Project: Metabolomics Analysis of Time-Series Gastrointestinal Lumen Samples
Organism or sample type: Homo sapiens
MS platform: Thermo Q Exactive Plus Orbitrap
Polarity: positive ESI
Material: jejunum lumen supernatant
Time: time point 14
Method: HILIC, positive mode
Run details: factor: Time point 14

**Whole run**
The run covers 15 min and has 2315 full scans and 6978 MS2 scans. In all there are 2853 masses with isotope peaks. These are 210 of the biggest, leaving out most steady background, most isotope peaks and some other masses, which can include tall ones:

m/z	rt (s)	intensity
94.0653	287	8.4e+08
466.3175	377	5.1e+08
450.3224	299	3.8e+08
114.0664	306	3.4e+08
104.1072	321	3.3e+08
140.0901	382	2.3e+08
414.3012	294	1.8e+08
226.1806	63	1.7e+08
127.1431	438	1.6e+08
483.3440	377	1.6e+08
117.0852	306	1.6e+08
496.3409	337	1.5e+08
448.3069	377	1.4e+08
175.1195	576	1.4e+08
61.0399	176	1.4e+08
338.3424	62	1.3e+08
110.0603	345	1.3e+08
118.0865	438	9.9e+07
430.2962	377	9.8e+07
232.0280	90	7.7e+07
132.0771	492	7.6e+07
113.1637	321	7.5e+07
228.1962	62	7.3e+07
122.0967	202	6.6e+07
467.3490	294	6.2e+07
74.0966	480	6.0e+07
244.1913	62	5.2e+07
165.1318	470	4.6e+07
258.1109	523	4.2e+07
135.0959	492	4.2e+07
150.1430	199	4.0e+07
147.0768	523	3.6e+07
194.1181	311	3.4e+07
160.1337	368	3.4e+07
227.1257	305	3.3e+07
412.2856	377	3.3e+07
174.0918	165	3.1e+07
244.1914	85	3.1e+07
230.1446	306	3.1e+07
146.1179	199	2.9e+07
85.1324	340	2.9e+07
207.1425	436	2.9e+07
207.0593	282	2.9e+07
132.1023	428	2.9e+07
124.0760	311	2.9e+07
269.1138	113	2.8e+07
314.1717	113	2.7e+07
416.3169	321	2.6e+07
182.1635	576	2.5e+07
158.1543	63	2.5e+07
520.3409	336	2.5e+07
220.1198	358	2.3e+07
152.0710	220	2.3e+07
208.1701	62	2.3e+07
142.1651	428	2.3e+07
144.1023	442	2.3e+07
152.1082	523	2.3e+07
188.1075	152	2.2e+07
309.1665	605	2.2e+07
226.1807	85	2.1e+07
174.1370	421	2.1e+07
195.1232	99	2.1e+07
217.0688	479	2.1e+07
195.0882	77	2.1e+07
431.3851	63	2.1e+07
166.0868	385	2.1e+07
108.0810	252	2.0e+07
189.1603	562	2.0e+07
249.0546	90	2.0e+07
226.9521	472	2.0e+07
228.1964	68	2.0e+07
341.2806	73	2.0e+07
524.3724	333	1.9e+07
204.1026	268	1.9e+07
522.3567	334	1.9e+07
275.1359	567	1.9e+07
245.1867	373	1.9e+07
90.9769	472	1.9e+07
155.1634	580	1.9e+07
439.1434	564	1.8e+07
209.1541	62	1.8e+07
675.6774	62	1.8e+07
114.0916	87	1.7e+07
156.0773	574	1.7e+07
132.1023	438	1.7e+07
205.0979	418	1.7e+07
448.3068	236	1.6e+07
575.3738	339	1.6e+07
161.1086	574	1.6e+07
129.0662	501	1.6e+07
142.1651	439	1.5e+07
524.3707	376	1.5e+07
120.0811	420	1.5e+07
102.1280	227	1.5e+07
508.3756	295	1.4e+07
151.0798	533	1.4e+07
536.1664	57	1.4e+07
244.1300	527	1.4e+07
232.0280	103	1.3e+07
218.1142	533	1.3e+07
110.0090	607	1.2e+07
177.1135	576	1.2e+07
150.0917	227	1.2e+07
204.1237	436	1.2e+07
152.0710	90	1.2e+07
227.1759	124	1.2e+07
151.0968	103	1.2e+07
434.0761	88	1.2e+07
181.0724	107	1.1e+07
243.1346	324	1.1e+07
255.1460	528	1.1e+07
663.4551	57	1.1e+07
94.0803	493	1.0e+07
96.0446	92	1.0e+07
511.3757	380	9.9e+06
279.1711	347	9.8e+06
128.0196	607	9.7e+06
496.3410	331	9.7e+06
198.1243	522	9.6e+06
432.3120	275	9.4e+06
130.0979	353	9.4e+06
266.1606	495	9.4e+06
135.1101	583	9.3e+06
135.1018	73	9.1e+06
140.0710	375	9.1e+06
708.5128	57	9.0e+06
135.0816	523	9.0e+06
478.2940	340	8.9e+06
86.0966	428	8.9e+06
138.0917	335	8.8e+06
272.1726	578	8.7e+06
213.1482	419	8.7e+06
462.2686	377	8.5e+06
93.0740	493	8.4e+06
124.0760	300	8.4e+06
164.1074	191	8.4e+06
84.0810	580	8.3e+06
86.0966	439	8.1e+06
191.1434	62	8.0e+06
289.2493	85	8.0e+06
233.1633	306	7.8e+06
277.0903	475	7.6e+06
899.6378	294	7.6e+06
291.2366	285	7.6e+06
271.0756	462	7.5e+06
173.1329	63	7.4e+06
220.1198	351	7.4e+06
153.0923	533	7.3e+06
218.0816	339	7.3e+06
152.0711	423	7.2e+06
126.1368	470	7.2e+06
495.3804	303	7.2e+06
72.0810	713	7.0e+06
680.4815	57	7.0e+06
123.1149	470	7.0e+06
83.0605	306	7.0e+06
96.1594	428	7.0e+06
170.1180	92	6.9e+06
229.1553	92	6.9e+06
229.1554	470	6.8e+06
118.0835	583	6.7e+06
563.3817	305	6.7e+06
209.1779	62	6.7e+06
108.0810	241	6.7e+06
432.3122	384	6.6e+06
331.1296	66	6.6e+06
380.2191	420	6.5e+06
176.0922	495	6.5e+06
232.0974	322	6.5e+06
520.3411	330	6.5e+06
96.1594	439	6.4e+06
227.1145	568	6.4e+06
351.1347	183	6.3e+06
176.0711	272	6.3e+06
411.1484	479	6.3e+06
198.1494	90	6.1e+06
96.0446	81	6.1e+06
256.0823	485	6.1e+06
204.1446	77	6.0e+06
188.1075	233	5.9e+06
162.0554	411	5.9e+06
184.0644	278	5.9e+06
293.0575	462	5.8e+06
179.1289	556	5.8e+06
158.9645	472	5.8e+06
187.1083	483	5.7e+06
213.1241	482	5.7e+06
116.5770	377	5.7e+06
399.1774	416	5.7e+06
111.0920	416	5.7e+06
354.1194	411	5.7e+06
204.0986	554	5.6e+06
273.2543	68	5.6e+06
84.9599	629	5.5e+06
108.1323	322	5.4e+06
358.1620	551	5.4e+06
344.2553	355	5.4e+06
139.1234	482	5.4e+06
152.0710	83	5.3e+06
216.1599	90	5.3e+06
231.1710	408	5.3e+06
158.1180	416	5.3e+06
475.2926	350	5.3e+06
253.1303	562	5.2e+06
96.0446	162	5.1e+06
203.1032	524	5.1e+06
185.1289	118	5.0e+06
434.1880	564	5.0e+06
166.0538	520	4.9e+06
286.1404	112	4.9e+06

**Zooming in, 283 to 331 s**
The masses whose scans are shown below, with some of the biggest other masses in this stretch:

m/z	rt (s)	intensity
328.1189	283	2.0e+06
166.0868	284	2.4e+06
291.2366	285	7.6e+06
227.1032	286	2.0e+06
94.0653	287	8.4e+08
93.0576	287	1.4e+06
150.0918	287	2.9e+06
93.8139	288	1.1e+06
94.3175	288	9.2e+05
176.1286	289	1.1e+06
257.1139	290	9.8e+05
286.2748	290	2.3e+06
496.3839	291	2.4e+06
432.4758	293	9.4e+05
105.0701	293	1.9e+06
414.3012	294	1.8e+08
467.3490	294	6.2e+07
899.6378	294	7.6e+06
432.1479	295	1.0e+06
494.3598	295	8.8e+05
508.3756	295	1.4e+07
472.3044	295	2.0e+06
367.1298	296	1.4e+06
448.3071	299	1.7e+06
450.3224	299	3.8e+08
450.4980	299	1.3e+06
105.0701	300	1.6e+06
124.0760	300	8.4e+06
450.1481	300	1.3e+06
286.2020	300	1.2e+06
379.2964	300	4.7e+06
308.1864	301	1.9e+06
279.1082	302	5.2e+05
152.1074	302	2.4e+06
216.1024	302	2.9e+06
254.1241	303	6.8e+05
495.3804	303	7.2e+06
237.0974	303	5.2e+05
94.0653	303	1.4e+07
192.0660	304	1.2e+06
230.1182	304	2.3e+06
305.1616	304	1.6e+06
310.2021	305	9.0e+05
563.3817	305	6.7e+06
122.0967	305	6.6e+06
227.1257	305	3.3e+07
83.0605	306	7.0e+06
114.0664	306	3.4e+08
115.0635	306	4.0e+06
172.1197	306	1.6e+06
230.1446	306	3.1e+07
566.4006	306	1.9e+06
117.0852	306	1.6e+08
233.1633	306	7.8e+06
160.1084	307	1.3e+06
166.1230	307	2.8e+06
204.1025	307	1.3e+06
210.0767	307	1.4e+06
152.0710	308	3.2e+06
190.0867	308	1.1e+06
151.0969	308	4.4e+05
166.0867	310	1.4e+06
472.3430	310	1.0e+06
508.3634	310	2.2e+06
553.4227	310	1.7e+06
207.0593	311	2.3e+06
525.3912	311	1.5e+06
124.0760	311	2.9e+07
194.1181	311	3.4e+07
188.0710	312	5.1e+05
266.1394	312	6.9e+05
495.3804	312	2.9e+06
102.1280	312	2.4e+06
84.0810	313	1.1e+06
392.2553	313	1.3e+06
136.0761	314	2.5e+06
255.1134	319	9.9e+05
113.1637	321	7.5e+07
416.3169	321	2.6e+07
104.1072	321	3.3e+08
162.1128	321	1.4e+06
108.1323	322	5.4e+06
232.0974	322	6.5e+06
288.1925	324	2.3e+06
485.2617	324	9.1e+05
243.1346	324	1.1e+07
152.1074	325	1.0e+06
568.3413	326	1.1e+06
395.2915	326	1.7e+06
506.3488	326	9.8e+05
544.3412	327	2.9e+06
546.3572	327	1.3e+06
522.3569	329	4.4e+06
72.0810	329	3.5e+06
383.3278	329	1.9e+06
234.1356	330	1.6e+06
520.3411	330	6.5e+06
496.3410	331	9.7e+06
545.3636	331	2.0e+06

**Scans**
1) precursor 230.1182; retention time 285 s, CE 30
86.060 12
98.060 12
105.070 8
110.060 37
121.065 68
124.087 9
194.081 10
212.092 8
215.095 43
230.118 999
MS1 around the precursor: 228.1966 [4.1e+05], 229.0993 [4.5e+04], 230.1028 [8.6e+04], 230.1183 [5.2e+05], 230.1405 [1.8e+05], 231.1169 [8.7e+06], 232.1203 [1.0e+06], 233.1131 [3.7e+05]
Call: Composition C14H16NO2+; not identified further.
Assigned peaks:
  230.118 C14H16NO2+ (precursor)
  215.095 C13H13NO2+•
  121.065 C8H9O+
  110.060 C6H8NO+
  105.070 C8H9+
  98.060 C5H8NO+
  86.060 C4H8NO+

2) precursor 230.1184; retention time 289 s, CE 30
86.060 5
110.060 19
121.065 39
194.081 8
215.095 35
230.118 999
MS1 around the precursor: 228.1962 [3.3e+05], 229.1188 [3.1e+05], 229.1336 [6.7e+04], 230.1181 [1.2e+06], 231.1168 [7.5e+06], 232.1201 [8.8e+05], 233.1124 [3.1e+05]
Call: Composition C14H16NO2+; not identified further.
Assigned peaks:
  230.118 C14H16NO2+ (precursor)
  215.095 C13H13NO2+•
  121.065 C8H9O+
  110.060 C6H8NO+
  86.060 C4H8NO+

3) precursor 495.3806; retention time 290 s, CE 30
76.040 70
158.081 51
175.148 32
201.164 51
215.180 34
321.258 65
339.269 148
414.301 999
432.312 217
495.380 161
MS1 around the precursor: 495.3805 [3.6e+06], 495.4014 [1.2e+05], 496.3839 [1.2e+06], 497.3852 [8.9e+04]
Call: Likely formula C28H47NO5 ([M+NH4]+, ion C28H51N2O5+). Likely class: Steroids and steroid derivatives.
Assigned peaks:
  495.380 C28H51N2O5+ (precursor)
  432.312 C26H42NO4+
  414.301 C26H40NO3+
  201.164 C15H21+
  158.081 C7H12NO3+
  76.040 C2H6NO2+
Structure candidates for C28H47NO5 [M+NH4]+, most likely first:
  6% CCOC(=O)CNC(=O)CCC(C)C1CCC2C3CCC4CC(O)CCC4(C)C3CC(O)C12C
  6% CCOC(=O)CNC(=O)CCC(C)C1CCC2C3C(O)CC4CC(O)CCC4(C)C3CCC12C
  3% CCOC1CCC2(C)C(C1)CC(O)C1C2CCC2(C)C(C(C)CCC(=O)NCC(=O)O)CCC12 (in silico)
  85% other

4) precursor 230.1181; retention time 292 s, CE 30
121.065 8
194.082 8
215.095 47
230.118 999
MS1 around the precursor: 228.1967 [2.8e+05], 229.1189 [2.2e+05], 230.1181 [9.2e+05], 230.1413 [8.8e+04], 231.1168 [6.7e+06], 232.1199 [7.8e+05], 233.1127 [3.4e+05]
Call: Composition C14H16NO2+; not identified further.
Assigned peaks:
  230.118 C14H16NO2+ (precursor)
  215.095 C13H13NO2+•
  121.065 C8H9O+
Structure candidates for C14H15NO2 [M+H]+, most likely first:
  6% 8-methoxy-2,4-dimethyl-2H,3H-furo[3,2-c]quinolin-5-ium, COc1ccc2nc(C)c3c(c2c1)OC(C)C3
  4% COc1ccc(C)c2c(=O)c3c([nH]c12)CCC3
  4% 6-methoxy-2,4-dimethyl-2,3-dihydrofuro[3,2-c]quinoline, COc1cccc2c3c(c(C)nc12)CC(C)O3
  86% other

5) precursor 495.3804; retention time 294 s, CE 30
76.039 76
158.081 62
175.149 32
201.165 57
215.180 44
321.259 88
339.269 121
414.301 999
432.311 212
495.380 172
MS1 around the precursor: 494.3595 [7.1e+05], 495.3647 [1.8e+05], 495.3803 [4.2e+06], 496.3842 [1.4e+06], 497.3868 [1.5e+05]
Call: Likely formula C28H47NO5 ([M+NH4]+, ion C28H51N2O5+).
Assigned peaks:
  495.380 C28H51N2O5+ (precursor)
  432.311 C26H42NO4+
  414.301 C26H40NO3+
  215.180 C16H23+
  201.165 C15H21+
  158.081 C7H12NO3+
  76.039 C2H6NO2+
Structure candidates for C28H47NO5 [M+NH4]+, most likely first:
  6% CCOC(=O)CNC(=O)CCC(C)C1CCC2C3CCC4CC(O)CCC4(C)C3CC(O)C12C
  6% CCOC(=O)CNC(=O)CCC(C)C1CCC2C3C(O)CC4CC(O)CCC4(C)C3CCC12C
  3% CCOC1CCC2(C)C(C1)CC(O)C1C2CCC2(C)C(C(C)CCC(=O)NCC(=O)O)CCC12 (in silico)
  85% other

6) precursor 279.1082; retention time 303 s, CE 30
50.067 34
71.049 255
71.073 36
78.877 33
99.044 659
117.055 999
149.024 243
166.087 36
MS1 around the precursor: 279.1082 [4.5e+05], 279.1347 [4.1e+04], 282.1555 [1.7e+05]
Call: Likely formula C11H18O8 ([M+H]+, ion C11H19O8+).
Assigned peaks:
  149.024 C8H5O3+
  117.055 C5H9O3+
  99.044 C5H7O2+
  71.049 C4H7O+
Structure candidates for C11H18O8 [M+H]+, most likely first:
  9% CC(=O)CCC(=O)OC1OC(CO)C(O)C(O)C1O (in silico)
  7% Tuliposide A, C=C(CCO)C(=O)OC1OC(CO)C(O)C(O)C1O
  84% other

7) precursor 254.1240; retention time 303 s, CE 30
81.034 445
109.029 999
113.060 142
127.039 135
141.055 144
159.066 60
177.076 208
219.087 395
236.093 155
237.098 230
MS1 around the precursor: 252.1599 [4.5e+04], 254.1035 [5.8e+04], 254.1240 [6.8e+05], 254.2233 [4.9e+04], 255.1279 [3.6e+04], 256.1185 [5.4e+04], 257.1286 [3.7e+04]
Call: Likely formula C9H16O7 ([M+NH4]+, ion C9H20NO7+).
Assigned peaks:
  237.098 C9H17O7+ (NH3 lost)
  219.087 C9H15O6+ (H2O + NH3 lost)
  177.076 C7H13O5+ (C2H7NO2 lost)
  159.066 C7H11O4+
  141.055 C7H9O3+
  127.039 C6H7O3+
  113.060 C6H9O2+
  109.029 C6H5O2+
  81.034 C5H5O+
Structure candidates for C9H16O7 [M+NH4]+, most likely first:
  17% COC1C(O)C(O)C(O)C(O)C1OC(C)=O
  10% COC1C(O)C(O)C(O)C(OC(C)=O)C1O (in silico)
  5% COC(C(O)C=O)C(O)C(O)COC(C)=O
  3% [(3R,6R)-3,4,6-trihydroxy-5-methoxyoxan-2-yl]methyl acetate, COC1C(O)OC(COC(C)=O)C(O)C1O
  3% COC1C(O)C(O)C(OC(C)=O)C(O)C1O (in silico)
  62% other

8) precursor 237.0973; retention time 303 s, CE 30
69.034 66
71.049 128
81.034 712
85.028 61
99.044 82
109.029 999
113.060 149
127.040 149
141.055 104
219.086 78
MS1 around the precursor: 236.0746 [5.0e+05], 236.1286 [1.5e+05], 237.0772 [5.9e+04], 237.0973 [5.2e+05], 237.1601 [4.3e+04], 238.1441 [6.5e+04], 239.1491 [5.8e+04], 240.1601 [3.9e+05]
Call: Appears at about the same time as scan 7, and the two masses fit one molecule, C9H16O7, as [M+NH4]+ there and [M+H]+ here. So this ion is probably C9H17O7+.
Assigned peaks:
  219.086 C9H15O6+ (H2O lost)
  141.055 C7H9O3+
  127.040 C6H7O3+
  113.060 C6H9O2+
  109.029 C6H5O2+
  99.044 C5H7O2+
  85.028 C4H5O2+
  81.034 C5H5O+
  71.049 C4H7O+
  69.034 C4H5O+

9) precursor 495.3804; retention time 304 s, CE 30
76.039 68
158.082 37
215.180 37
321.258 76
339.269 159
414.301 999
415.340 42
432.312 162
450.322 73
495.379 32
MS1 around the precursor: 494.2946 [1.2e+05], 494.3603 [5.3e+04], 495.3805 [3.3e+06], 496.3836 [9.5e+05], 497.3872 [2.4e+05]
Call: Likely formula C28H47NO5 ([M+NH4]+, ion C28H51N2O5+).
Assigned peaks:
  495.379 C28H51N2O5+ (precursor)
  450.322 C26H44NO5+ (C2H7N lost)
  432.312 C26H42NO4+
  414.301 C26H40NO3+
  76.039 C2H6NO2+
Structure candidates for C28H47NO5 [M+NH4]+, most likely first:
  6% CCOC(=O)CNC(=O)CCC(C)C1CCC2C3CCC4CC(O)CCC4(C)C3CC(O)C12C
  6% CCOC(=O)CNC(=O)CCC(C)C1CCC2C3C(O)CC4CC(O)CCC4(C)C3CCC12C
  3% CCOC1CCC2(C)C(C1)CC(O)C1C2CCC2(C)C(C(C)CCC(=O)NCC(=O)O)CCC12 (in silico)
  85% other

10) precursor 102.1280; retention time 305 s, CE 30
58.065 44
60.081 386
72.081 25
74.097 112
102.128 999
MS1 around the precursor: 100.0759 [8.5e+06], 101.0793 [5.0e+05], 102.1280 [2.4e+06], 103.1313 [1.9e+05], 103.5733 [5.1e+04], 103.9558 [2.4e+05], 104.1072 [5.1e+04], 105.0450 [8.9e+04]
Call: Composition C6H16N+; not identified further. Likely class: Organonitrogen compounds.
Assigned peaks:
  102.128 C6H16N+ (precursor)
  74.097 C4H12N+ (C2H4 lost)
  72.081 C4H10N+ (C2H6 lost)
  60.081 C3H10N+ (C3H6 lost)
  58.065 C3H8N+ (C3H8 lost)

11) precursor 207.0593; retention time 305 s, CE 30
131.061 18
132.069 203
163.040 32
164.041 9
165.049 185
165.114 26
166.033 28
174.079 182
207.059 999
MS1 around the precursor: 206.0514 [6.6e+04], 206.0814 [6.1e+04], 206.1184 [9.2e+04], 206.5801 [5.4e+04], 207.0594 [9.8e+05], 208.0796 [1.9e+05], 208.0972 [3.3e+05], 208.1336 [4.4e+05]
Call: Likely formula C10H10N2OS ([M+H]+, ion C10H11N2OS+).
Assigned peaks:
  207.059 C10H11N2OS+ (precursor)
  174.079 C10H10N2O+•
  166.033 C8H8NOS+ (C2H3N lost)
  165.049 C8H9N2S+ (C2H2O lost)
  132.069 C8H8N2+•
  131.061 C8H7N2+ (C2H4OS lost)

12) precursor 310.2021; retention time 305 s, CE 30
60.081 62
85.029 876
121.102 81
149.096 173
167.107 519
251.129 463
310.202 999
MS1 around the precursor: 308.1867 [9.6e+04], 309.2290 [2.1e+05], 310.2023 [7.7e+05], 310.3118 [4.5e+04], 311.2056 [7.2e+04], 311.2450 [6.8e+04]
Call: Level 3: CAR 10:3 | C17H27NO4 | [M+H]+. Double-bond position and branching are not determined.
Assigned peaks:
  310.202 C17H28NO4+ (precursor)
  251.129 C14H19O4+ (C3H9N lost)
  167.107 C10H15O2+
  149.096 C10H13O+
  121.102 C9H13+
  85.029 C4H5O2+
  60.081 C3H10N+

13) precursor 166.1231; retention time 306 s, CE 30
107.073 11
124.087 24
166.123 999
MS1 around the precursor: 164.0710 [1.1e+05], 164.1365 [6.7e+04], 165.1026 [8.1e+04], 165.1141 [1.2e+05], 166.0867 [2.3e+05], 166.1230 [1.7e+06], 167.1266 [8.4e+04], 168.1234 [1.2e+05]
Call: Tentative composition C10H16NO+. This scan alone may not settle the call.

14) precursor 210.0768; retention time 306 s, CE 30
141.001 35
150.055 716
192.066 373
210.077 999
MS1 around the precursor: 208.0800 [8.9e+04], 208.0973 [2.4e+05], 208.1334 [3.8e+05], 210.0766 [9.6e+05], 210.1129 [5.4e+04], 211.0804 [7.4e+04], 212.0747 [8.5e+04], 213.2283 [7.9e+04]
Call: Tentative composition C10H12NO4+.
Assigned peaks:
  210.077 C10H12NO4+ (precursor)
  192.066 C10H10NO3+ (H2O lost)
  150.055 C8H8NO2+ (C2H4O2 lost)

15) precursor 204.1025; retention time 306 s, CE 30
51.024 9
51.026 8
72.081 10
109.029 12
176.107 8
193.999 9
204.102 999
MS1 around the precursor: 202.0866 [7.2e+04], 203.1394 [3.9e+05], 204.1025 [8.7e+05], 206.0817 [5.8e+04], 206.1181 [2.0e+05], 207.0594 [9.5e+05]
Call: Tentative composition C12H14NO2+. This scan alone may not settle the call.
Assigned peaks:
  204.102 C12H14NO2+ (precursor)
  176.107 C11H14NO+ (CO lost)
  109.029 C6H5O2+ (C6H9N lost)
  72.081 C4H10N+
  51.024 C4H3+
Structure candidates for C12H13NO2 [M+H]+, most likely first:
  10% 4-hydroxy-1,2,7-trimethylindole-3-carbaldehyde, Cc1ccc(O)c2c(C=O)c(C)n(C)c12
  90% other

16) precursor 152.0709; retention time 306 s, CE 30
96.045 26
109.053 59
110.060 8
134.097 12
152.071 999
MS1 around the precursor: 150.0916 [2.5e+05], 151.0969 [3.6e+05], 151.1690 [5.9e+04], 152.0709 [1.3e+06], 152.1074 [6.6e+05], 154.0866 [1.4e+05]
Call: Composition C8H10NO2+; not identified further.
Assigned peaks:
  152.071 C8H10NO2+ (precursor)
  110.060 C6H8NO+ (C2H2O lost)
  109.053 C6H7NO+•
  96.045 C5H6NO+ (C3H4O lost)
Structure candidates, most likely first:
  16% 1-(3-hydroxypyridin-1-ium-1-yl)propan-2-one, CC(=O)C[n+]1cccc(O)c1 as [M]+
  8% 1-(2-oxopropyl)pyridin-4-one, CC(=O)Cn1ccc(=O)cc1 as [M+H]+
  4% Acetaminophen, CC(=O)Nc1ccc(O)cc1 as [M+H]+
  72% other

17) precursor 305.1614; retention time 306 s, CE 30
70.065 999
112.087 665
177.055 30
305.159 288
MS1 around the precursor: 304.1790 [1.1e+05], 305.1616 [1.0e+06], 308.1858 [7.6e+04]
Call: Tentative composition C15H21N4O3+.
Assigned peaks:
  305.159 C15H21N4O3+ (precursor)
  112.087 C5H10N3+
  70.065 C4H8N+
Structure candidates for C15H20N4O3 [M+H]+, most likely first:
  13% COc1cc(C=CC(=O)NC2CCCN2C(=N)N)ccc1O (in silico)
  87% other

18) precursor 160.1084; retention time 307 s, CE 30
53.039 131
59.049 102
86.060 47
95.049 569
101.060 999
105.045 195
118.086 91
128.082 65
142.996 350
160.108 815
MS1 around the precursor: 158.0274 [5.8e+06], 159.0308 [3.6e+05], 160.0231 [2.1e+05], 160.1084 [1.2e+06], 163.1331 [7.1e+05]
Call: Likely formula C6H13N3O2 ([M+H]+, ion C6H14N3O2+). Likely class: Carboxylic acids and derivatives.
Assigned peaks:
  160.108 C6H14N3O2+ (precursor)
  128.082 C5H10N3O+ (CH4O lost)
  118.086 C5H12NO2+ (CH2N2 lost)
  101.060 C5H9O2+ (CH5N3 lost)
  86.060 C4H8NO+ (C2H6N2O lost)
  59.049 C3H7O+
  53.039 C4H5+
Structure candidates for C6H13N3O2 [M+H]+, most likely first:
  29% Guanidinobutyric acid methyl ester, COC(=O)CCCNC(=N)N
  71% other

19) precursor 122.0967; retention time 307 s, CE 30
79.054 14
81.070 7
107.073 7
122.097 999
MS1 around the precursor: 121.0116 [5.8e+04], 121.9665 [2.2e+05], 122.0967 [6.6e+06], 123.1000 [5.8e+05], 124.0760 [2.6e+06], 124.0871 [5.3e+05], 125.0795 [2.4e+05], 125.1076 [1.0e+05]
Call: Composition C8H12N+; not identified further.
Assigned peaks:
  122.097 C8H12N+ (precursor)
  107.073 C7H9N+•
  81.070 C6H9+ (C2H3N lost)
  79.054 C6H7+ (C2H5N lost)

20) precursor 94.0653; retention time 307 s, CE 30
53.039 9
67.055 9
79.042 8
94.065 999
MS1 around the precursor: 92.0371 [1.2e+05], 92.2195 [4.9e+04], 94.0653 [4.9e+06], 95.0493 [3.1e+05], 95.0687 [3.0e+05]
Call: Composition C6H8N+; not identified further.
Assigned peaks:
  94.065 C6H8N+ (precursor)
  79.042 C5H5N+•
  67.055 C5H7+ (HCN lost)
  53.039 C4H5+ (C2H3N lost)

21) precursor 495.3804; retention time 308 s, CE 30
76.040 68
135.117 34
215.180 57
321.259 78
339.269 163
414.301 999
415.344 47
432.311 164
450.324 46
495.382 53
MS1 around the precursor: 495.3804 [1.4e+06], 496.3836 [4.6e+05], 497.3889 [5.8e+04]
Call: Likely formula C28H47NO5 ([M+NH4]+, ion C28H51N2O5+).
Assigned peaks:
  495.382 C28H51N2O5+ (precursor)
  450.324 C26H44NO5+ (C2H7N lost)
  432.311 C26H42NO4+
  415.344 C24H47O5+ (C4H4N2 lost)
  414.301 C26H40NO3+
  215.180 C16H23+
  76.040 C2H6NO2+
Structure candidates for C28H47NO5 [M+NH4]+, most likely first:
  6% CCOC(=O)CNC(=O)CCC(C)C1CCC2C3CCC4CC(O)CCC4(C)C3CC(O)C12C
  6% CCOC(=O)CNC(=O)CCC(C)C1CCC2C3C(O)CC4CC(O)CCC4(C)C3CCC12C
  3% CCOC1CCC2(C)C(C1)CC(O)C1C2CCC2(C)C(C(C)CCC(=O)NCC(=O)O)CCC12 (in silico)
  85% other

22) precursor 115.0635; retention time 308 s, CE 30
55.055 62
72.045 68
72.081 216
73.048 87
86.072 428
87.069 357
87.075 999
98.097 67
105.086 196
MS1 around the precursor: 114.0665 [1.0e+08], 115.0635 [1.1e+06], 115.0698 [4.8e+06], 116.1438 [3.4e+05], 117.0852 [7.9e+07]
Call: Precursor loses CO to 87.069. By mass alone: 72.045 C3H6NO+, 55.055 C4H7+. The spectrum may be mixed.

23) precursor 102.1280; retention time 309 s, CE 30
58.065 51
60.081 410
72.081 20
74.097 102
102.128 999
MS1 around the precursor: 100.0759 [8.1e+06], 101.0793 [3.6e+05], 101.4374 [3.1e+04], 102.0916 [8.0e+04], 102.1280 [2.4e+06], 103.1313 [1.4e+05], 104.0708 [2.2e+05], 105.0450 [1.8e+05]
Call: Composition C6H16N+; not identified further. Likely class: Organonitrogen compounds.
Assigned peaks:
  102.128 C6H16N+ (precursor)
  74.097 C4H12N+ (C2H4 lost)
  72.081 C4H10N+ (C2H6 lost)
  60.081 C3H10N+ (C3H6 lost)
  58.065 C3H8N+ (C3H8 lost)

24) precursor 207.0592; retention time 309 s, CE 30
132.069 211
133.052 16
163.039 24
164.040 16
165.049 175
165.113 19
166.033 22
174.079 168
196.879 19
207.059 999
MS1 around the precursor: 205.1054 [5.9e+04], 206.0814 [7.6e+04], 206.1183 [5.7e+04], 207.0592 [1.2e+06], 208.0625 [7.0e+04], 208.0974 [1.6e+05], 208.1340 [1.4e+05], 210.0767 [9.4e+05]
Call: Likely formula C10H10N2OS ([M+H]+, ion C10H11N2OS+). Likely class: Indoles and derivatives.
Assigned peaks:
  207.059 C10H11N2OS+ (precursor)
  174.079 C10H10N2O+•
  166.033 C8H8NOS+ (C2H3N lost)
  165.049 C8H9N2S+ (C2H2O lost)
  132.069 C8H8N2+•

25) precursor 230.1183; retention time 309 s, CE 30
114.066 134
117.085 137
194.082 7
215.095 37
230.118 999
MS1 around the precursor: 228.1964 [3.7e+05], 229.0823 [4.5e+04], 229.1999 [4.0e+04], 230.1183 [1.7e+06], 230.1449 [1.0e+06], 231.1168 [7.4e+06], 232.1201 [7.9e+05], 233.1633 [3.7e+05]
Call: Tentative composition C14H16NO2+. This scan alone may not settle the call.

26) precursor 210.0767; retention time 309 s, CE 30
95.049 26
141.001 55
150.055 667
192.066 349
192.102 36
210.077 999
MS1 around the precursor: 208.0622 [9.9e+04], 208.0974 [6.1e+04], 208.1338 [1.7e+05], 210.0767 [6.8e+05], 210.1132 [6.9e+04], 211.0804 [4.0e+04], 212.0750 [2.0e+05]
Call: Likely formula C10H11NO4 ([M+H]+, ion C10H12NO4+).
Assigned peaks:
  210.077 C10H12NO4+ (precursor)
  192.066 C10H10NO3+ (H2O lost)
  150.055 C8H8NO2+ (C2H4O2 lost)

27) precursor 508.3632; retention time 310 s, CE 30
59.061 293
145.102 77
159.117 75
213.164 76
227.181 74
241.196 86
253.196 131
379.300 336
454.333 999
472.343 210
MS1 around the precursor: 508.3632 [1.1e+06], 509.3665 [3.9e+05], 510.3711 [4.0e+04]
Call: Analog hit: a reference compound | CC(CCCNCC(=O)O)C1CCC2C3C(O)CC4CC(O)CCC4(C)C3CC(O)C12C | [M+H]+ | delta +56.0262 | +C3H4O. Ion C29H50NO6+, neutral C29H49NO6. Treat the relationship as a lead only.
Assigned peaks:
  472.343 C29H46NO4+ (2 H2O lost)
  454.333 C29H44NO3+ (3 H2O lost)
  379.300 C27H39O+
  253.196 C19H25+
  241.196 C18H25+
  227.181 C17H23+
  213.164 C16H21+
  159.117 C12H15+
  145.102 C11H13+

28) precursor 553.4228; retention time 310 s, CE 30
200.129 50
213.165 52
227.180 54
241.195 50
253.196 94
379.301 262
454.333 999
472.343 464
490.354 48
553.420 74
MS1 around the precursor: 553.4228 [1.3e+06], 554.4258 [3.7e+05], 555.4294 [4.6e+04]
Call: Likely formula C31H53NO6 ([M+NH4]+, ion C31H57N2O6+).
Assigned peaks:
  553.420 C31H57N2O6+ (precursor)
  490.354 C29H48NO5+
  472.343 C29H46NO4+
  454.333 C29H44NO3+
  253.196 C19H25+
  241.195 C18H25+
  227.180 C17H23+
  213.165 C16H21+
  200.129 C10H18NO3+

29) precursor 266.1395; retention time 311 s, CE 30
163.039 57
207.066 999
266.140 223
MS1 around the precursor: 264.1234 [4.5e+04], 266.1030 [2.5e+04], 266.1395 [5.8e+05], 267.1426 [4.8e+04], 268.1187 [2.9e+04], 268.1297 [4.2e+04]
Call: [M]+ of C14H20NO4; best candidate, uncertain: Caffeoylcholine, C[N+](C)(C)CCOC(=O)C=Cc1ccc(O)c(O)c1.
Assigned peaks:
  266.140 C14H20NO4+ (precursor)
  207.066 C11H11O4+ (C3H9N lost)
  163.039 C9H7O3+
Structure candidates for C14H20NO4 [M]+, most likely first:
  50% Caffeoylcholine, C[N+](C)(C)CCOC(=O)C=Cc1ccc(O)c(O)c1
  50% other

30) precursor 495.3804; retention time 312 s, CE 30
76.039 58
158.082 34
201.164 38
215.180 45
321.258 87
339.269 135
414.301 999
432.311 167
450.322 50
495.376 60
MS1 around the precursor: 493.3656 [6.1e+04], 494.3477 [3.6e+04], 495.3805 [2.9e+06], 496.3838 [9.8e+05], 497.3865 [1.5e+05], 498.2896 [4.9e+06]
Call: Likely formula C28H47NO5 ([M+NH4]+, ion C28H51N2O5+). Likely class: Steroids and steroid derivatives.
Assigned peaks:
  495.376 C28H51N2O5+ (precursor)
  450.322 C26H44NO5+ (C2H7N lost)
  432.311 C26H42NO4+
  414.301 C26H40NO3+
  215.180 C16H23+
  76.039 C2H6NO2+
Structure candidates for C28H47NO5 [M+NH4]+, most likely first:
  6% CCOC(=O)CNC(=O)CCC(C)C1CCC2C3CCC4CC(O)CCC4(C)C3CC(O)C12C
  6% CCOC(=O)CNC(=O)CCC(C)C1CCC2C3C(O)CC4CC(O)CCC4(C)C3CCC12C
  3% CCOC1CCC2(C)C(C1)CC(O)C1C2CCC2(C)C(C(C)CCC(=O)NCC(=O)O)CCC12 (in silico)
  85% other

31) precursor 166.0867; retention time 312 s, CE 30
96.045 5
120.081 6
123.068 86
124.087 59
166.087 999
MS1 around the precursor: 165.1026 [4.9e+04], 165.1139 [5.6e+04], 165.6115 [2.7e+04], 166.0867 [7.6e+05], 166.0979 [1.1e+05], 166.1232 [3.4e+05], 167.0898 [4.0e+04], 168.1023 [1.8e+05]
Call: Composition C9H12NO2+; not identified further.
Assigned peaks:
  166.087 C9H12NO2+ (precursor)
  123.068 C7H9NO+•
  120.081 C8H10N+ (CH2O2 lost)
  96.045 C5H6NO+ (C4H6O lost)
Structure candidates for C9H11NO2 [M+H]+, most likely first:
  11% Methacetin, COc1ccc(NC(C)=O)cc1
  89% other

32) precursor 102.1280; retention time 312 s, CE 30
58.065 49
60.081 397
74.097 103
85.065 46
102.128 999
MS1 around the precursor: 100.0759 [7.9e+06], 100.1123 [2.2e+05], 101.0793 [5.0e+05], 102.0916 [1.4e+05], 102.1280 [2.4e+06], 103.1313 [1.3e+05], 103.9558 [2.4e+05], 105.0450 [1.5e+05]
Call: Composition C6H16N+; not identified further. Likely class: Organonitrogen compounds.
Assigned peaks:
  102.128 C6H16N+ (precursor)
  74.097 C4H12N+ (C2H4 lost)
  60.081 C3H10N+ (C3H6 lost)
  58.065 C3H8N+ (C3H8 lost)

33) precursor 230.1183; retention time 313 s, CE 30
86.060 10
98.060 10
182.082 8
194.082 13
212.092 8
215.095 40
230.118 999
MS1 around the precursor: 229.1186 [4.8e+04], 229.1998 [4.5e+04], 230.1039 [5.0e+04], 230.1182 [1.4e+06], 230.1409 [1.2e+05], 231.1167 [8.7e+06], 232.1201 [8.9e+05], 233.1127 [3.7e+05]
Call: Tentative composition C14H16NO2+.
Assigned peaks:
  230.118 C14H16NO2+ (precursor)
  215.095 C13H13NO2+•
  98.060 C5H8NO+
  86.060 C4H8NO+

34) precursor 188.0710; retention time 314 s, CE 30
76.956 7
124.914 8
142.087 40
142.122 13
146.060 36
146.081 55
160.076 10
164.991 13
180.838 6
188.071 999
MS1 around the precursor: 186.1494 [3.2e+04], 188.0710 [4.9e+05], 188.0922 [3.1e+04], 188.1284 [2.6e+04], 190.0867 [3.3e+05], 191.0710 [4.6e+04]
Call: Tentative composition C11H10NO2+. Possibly formed in the source.

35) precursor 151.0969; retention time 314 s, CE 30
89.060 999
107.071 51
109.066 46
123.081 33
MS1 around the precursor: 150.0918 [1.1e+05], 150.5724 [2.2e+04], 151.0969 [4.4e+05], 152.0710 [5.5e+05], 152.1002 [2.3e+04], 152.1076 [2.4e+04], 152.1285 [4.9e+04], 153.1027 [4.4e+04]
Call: Likely formula C6H14O4 ([M+H]+, ion C6H15O4+).
Assigned peaks:
  107.071 C4H11O3+ (C2H4O lost)
  89.060 C4H9O2+ (C2H6O2 lost)
Structure candidates for C6H14O4 [M+H]+, most likely first:
  41% Triethylene glycol, OCCOCCOCCO
  59% other

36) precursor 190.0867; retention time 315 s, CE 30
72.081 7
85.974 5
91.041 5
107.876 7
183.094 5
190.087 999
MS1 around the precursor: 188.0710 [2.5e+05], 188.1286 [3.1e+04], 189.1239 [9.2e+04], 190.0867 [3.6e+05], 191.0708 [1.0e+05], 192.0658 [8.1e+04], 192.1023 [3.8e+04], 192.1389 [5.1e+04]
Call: Tentative composition C11H12NO2+.

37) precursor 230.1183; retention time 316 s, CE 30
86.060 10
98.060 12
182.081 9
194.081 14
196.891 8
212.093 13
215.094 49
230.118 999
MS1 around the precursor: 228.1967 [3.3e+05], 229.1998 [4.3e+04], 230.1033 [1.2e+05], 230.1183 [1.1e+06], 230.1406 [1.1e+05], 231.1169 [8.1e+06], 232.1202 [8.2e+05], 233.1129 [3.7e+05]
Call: Tentative composition C14H16NO2+.
Assigned peaks:
  230.118 C14H16NO2+ (precursor)
  215.094 C13H13NO2+•
  98.060 C5H8NO+
  86.060 C4H8NO+

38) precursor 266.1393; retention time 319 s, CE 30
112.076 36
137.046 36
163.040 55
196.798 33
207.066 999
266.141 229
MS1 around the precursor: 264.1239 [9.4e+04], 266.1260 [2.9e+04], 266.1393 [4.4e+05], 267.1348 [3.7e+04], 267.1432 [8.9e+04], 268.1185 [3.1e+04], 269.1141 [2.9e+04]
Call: Composition C14H20NO4+; not identified further.
Assigned peaks:
  266.141 C14H20NO4+ (precursor)
  207.066 C11H11O4+ (C3H9N lost)
  163.040 C9H7O3+

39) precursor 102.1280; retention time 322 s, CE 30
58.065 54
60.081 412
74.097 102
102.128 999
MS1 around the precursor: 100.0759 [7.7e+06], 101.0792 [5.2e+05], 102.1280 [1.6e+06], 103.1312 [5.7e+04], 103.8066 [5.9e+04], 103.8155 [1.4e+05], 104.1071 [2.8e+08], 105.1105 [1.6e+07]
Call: Composition C6H16N+; not identified further.
Assigned peaks:
  102.128 C6H16N+ (precursor)
  74.097 C4H12N+ (C2H4 lost)
  60.081 C3H10N+ (C3H6 lost)
  58.065 C3H8N+ (C3H8 lost)

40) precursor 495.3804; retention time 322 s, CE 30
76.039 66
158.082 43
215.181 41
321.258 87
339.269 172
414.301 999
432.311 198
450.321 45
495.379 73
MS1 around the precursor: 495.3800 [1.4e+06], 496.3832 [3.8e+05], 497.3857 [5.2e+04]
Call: Likely formula C28H47NO5 ([M+NH4]+, ion C28H51N2O5+).
Assigned peaks:
  495.379 C28H51N2O5+ (precursor)
  432.311 C26H42NO4+
  414.301 C26H40NO3+
  158.082 C7H12NO3+
  76.039 C2H6NO2+
Structure candidates for C28H47NO5 [M+NH4]+, most likely first:
  6% CCOC(=O)CNC(=O)CCC(C)C1CCC2C3CCC4CC(O)CCC4(C)C3CC(O)C12C
  6% CCOC(=O)CNC(=O)CCC(C)C1CCC2C3C(O)CC4CC(O)CCC4(C)C3CCC12C
  3% CCOC1CCC2(C)C(C1)CC(O)C1C2CCC2(C)C(C(C)CCC(=O)NCC(=O)O)CCC12 (in silico)
  85% other

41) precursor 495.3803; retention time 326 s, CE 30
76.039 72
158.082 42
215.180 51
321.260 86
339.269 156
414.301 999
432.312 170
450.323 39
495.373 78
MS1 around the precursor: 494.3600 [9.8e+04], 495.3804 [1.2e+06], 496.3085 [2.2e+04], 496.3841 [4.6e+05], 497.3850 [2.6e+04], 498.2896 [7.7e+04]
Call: Likely formula C28H47NO5 ([M+NH4]+, ion C28H51N2O5+).
Assigned peaks:
  432.312 C26H42NO4+
  414.301 C26H40NO3+
  215.180 C16H23+
  158.082 C7H12NO3+
  76.039 C2H6NO2+
Structure candidates for C28H47NO5 [M+NH4]+, most likely first:
  6% CCOC(=O)CNC(=O)CCC(C)C1CCC2C3CCC4CC(O)CCC4(C)C3CC(O)C12C
  6% CCOC(=O)CNC(=O)CCC(C)C1CCC2C3C(O)CC4CC(O)CCC4(C)C3CCC12C
  3% CCOC1CCC2(C)C(C1)CC(O)C1C2CCC2(C)C(C(C)CCC(=O)NCC(=O)O)CCC12 (in silico)
  85% other

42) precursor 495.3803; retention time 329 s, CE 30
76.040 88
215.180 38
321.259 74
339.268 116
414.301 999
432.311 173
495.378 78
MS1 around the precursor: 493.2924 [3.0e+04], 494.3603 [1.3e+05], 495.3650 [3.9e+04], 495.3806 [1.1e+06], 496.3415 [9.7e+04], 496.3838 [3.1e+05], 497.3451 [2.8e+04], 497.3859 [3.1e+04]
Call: Tentative composition C28H51N2O5+.
Assigned peaks:
  495.378 C28H51N2O5+ (precursor)
  432.311 C26H42NO4+
  414.301 C26H40NO3+
  76.040 C2H6NO2+

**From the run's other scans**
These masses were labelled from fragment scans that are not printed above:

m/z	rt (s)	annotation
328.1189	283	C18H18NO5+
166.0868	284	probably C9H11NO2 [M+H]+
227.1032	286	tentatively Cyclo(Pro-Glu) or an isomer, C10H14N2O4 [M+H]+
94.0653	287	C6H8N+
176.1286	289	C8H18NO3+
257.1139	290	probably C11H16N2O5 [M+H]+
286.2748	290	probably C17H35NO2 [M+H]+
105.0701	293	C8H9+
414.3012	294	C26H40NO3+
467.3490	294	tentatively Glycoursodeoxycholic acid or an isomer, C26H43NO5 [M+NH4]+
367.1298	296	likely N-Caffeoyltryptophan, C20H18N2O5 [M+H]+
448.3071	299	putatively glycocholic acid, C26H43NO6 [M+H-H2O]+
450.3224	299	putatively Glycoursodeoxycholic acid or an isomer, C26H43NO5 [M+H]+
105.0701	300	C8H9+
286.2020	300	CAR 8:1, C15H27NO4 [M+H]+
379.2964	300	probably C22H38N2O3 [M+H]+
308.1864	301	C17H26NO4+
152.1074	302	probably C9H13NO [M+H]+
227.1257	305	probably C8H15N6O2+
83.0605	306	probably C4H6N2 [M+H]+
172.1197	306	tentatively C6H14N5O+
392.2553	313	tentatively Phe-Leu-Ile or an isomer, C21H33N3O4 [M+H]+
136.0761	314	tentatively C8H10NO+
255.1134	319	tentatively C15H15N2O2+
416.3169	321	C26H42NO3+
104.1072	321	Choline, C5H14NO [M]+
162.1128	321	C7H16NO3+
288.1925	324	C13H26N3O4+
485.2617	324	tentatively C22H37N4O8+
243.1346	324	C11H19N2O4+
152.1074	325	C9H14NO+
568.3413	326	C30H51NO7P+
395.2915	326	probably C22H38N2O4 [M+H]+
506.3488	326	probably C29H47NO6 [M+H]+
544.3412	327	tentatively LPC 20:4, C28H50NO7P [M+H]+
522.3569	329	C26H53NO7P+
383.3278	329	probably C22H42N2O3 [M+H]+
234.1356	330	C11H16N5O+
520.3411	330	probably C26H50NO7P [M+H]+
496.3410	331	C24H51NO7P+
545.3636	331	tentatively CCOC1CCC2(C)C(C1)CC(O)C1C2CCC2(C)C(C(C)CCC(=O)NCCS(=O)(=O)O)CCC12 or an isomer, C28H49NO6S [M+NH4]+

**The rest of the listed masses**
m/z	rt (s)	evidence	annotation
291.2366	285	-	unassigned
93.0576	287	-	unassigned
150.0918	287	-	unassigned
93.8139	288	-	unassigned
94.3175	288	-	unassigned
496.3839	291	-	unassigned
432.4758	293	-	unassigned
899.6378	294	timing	probably [2M+H]+ of the molecule that gives 467.3490 (tentatively Glycoursodeoxycholic acid or an isomer)
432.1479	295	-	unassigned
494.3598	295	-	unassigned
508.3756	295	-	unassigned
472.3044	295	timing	probably [M+Na]+ of the molecule that gives 467.3490 (tentatively Glycoursodeoxycholic acid or an isomer)
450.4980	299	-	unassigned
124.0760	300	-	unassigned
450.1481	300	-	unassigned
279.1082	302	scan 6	probably C11H18O8 [M+H]+
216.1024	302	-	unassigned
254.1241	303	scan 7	probably C9H16O7 [M+NH4]+
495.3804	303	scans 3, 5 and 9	probably C28H47NO5 [M+NH4]+
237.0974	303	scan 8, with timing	probably [M+H]+ of the molecule that gives 254.1241 (C9H16O7)
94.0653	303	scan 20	C6H8N+
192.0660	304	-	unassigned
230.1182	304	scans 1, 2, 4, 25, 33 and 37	C14H16NO2+
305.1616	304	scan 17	tentatively C15H21N4O3+
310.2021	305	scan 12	CAR 10:3, C17H27NO4 [M+H]+
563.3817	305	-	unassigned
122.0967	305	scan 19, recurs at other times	C8H12N+ (perhaps background, or a peak's tail)
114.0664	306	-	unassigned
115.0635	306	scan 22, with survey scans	probably an isotope peak of 114.0664
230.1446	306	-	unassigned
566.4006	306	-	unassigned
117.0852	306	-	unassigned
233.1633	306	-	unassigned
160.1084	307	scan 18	probably C6H13N3O2 [M+H]+
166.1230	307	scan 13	tentatively C10H16NO+
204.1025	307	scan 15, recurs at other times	tentatively C12H14NO2+ (perhaps background, or a peak's tail)
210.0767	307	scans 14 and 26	probably C10H11NO4 [M+H]+
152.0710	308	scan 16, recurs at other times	C8H10NO2+ (perhaps background, or a peak's tail)
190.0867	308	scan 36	tentatively C11H12NO2+
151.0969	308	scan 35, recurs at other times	probably C6H14O4 [M+H]+ (perhaps background, or a peak's tail)
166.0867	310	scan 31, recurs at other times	C9H12NO2+ (perhaps background, or a peak's tail)
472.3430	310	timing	probably [M+H-2H2O]+ of the molecule that gives 508.3634 (C29H49NO6)
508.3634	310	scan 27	probably C29H49NO6 [M+H]+
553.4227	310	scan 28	probably C31H53NO6 [M+NH4]+
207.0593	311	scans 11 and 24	probably C10H10N2OS [M+H]+
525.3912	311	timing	probably [M+NH4]+ of the molecule that gives 508.3634 (C29H49NO6)
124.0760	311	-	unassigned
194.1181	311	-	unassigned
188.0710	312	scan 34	tentatively C11H10NO2+
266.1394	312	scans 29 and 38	tentatively Caffeoylcholine, C14H20NO4 [M]+
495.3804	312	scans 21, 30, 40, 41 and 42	probably C28H47NO5 [M+NH4]+
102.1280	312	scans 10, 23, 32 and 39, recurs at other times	C6H16N+ (perhaps background, or a peak's tail)
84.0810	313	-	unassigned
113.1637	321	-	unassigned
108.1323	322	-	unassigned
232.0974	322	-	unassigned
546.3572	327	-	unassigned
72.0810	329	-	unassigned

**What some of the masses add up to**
- At 294 s, 3 masses probably come from one molecule, tentatively Glycoursodeoxycholic acid or an isomer (C26H43NO5): 467.3490 [M+NH4]+, 472.3044 [M+Na]+ and 899.6378 [2M+H]+.
- At 303 s, 2 masses probably come from one molecule, C9H16O7: 254.1241 [M+NH4]+ and 237.0974 [M+H]+.
- At 310 s, 3 masses probably come from one molecule, C29H49NO6: 508.3634 [M+H]+, 525.3912 [M+NH4]+ and 472.3430 [M+H-2H2O]+.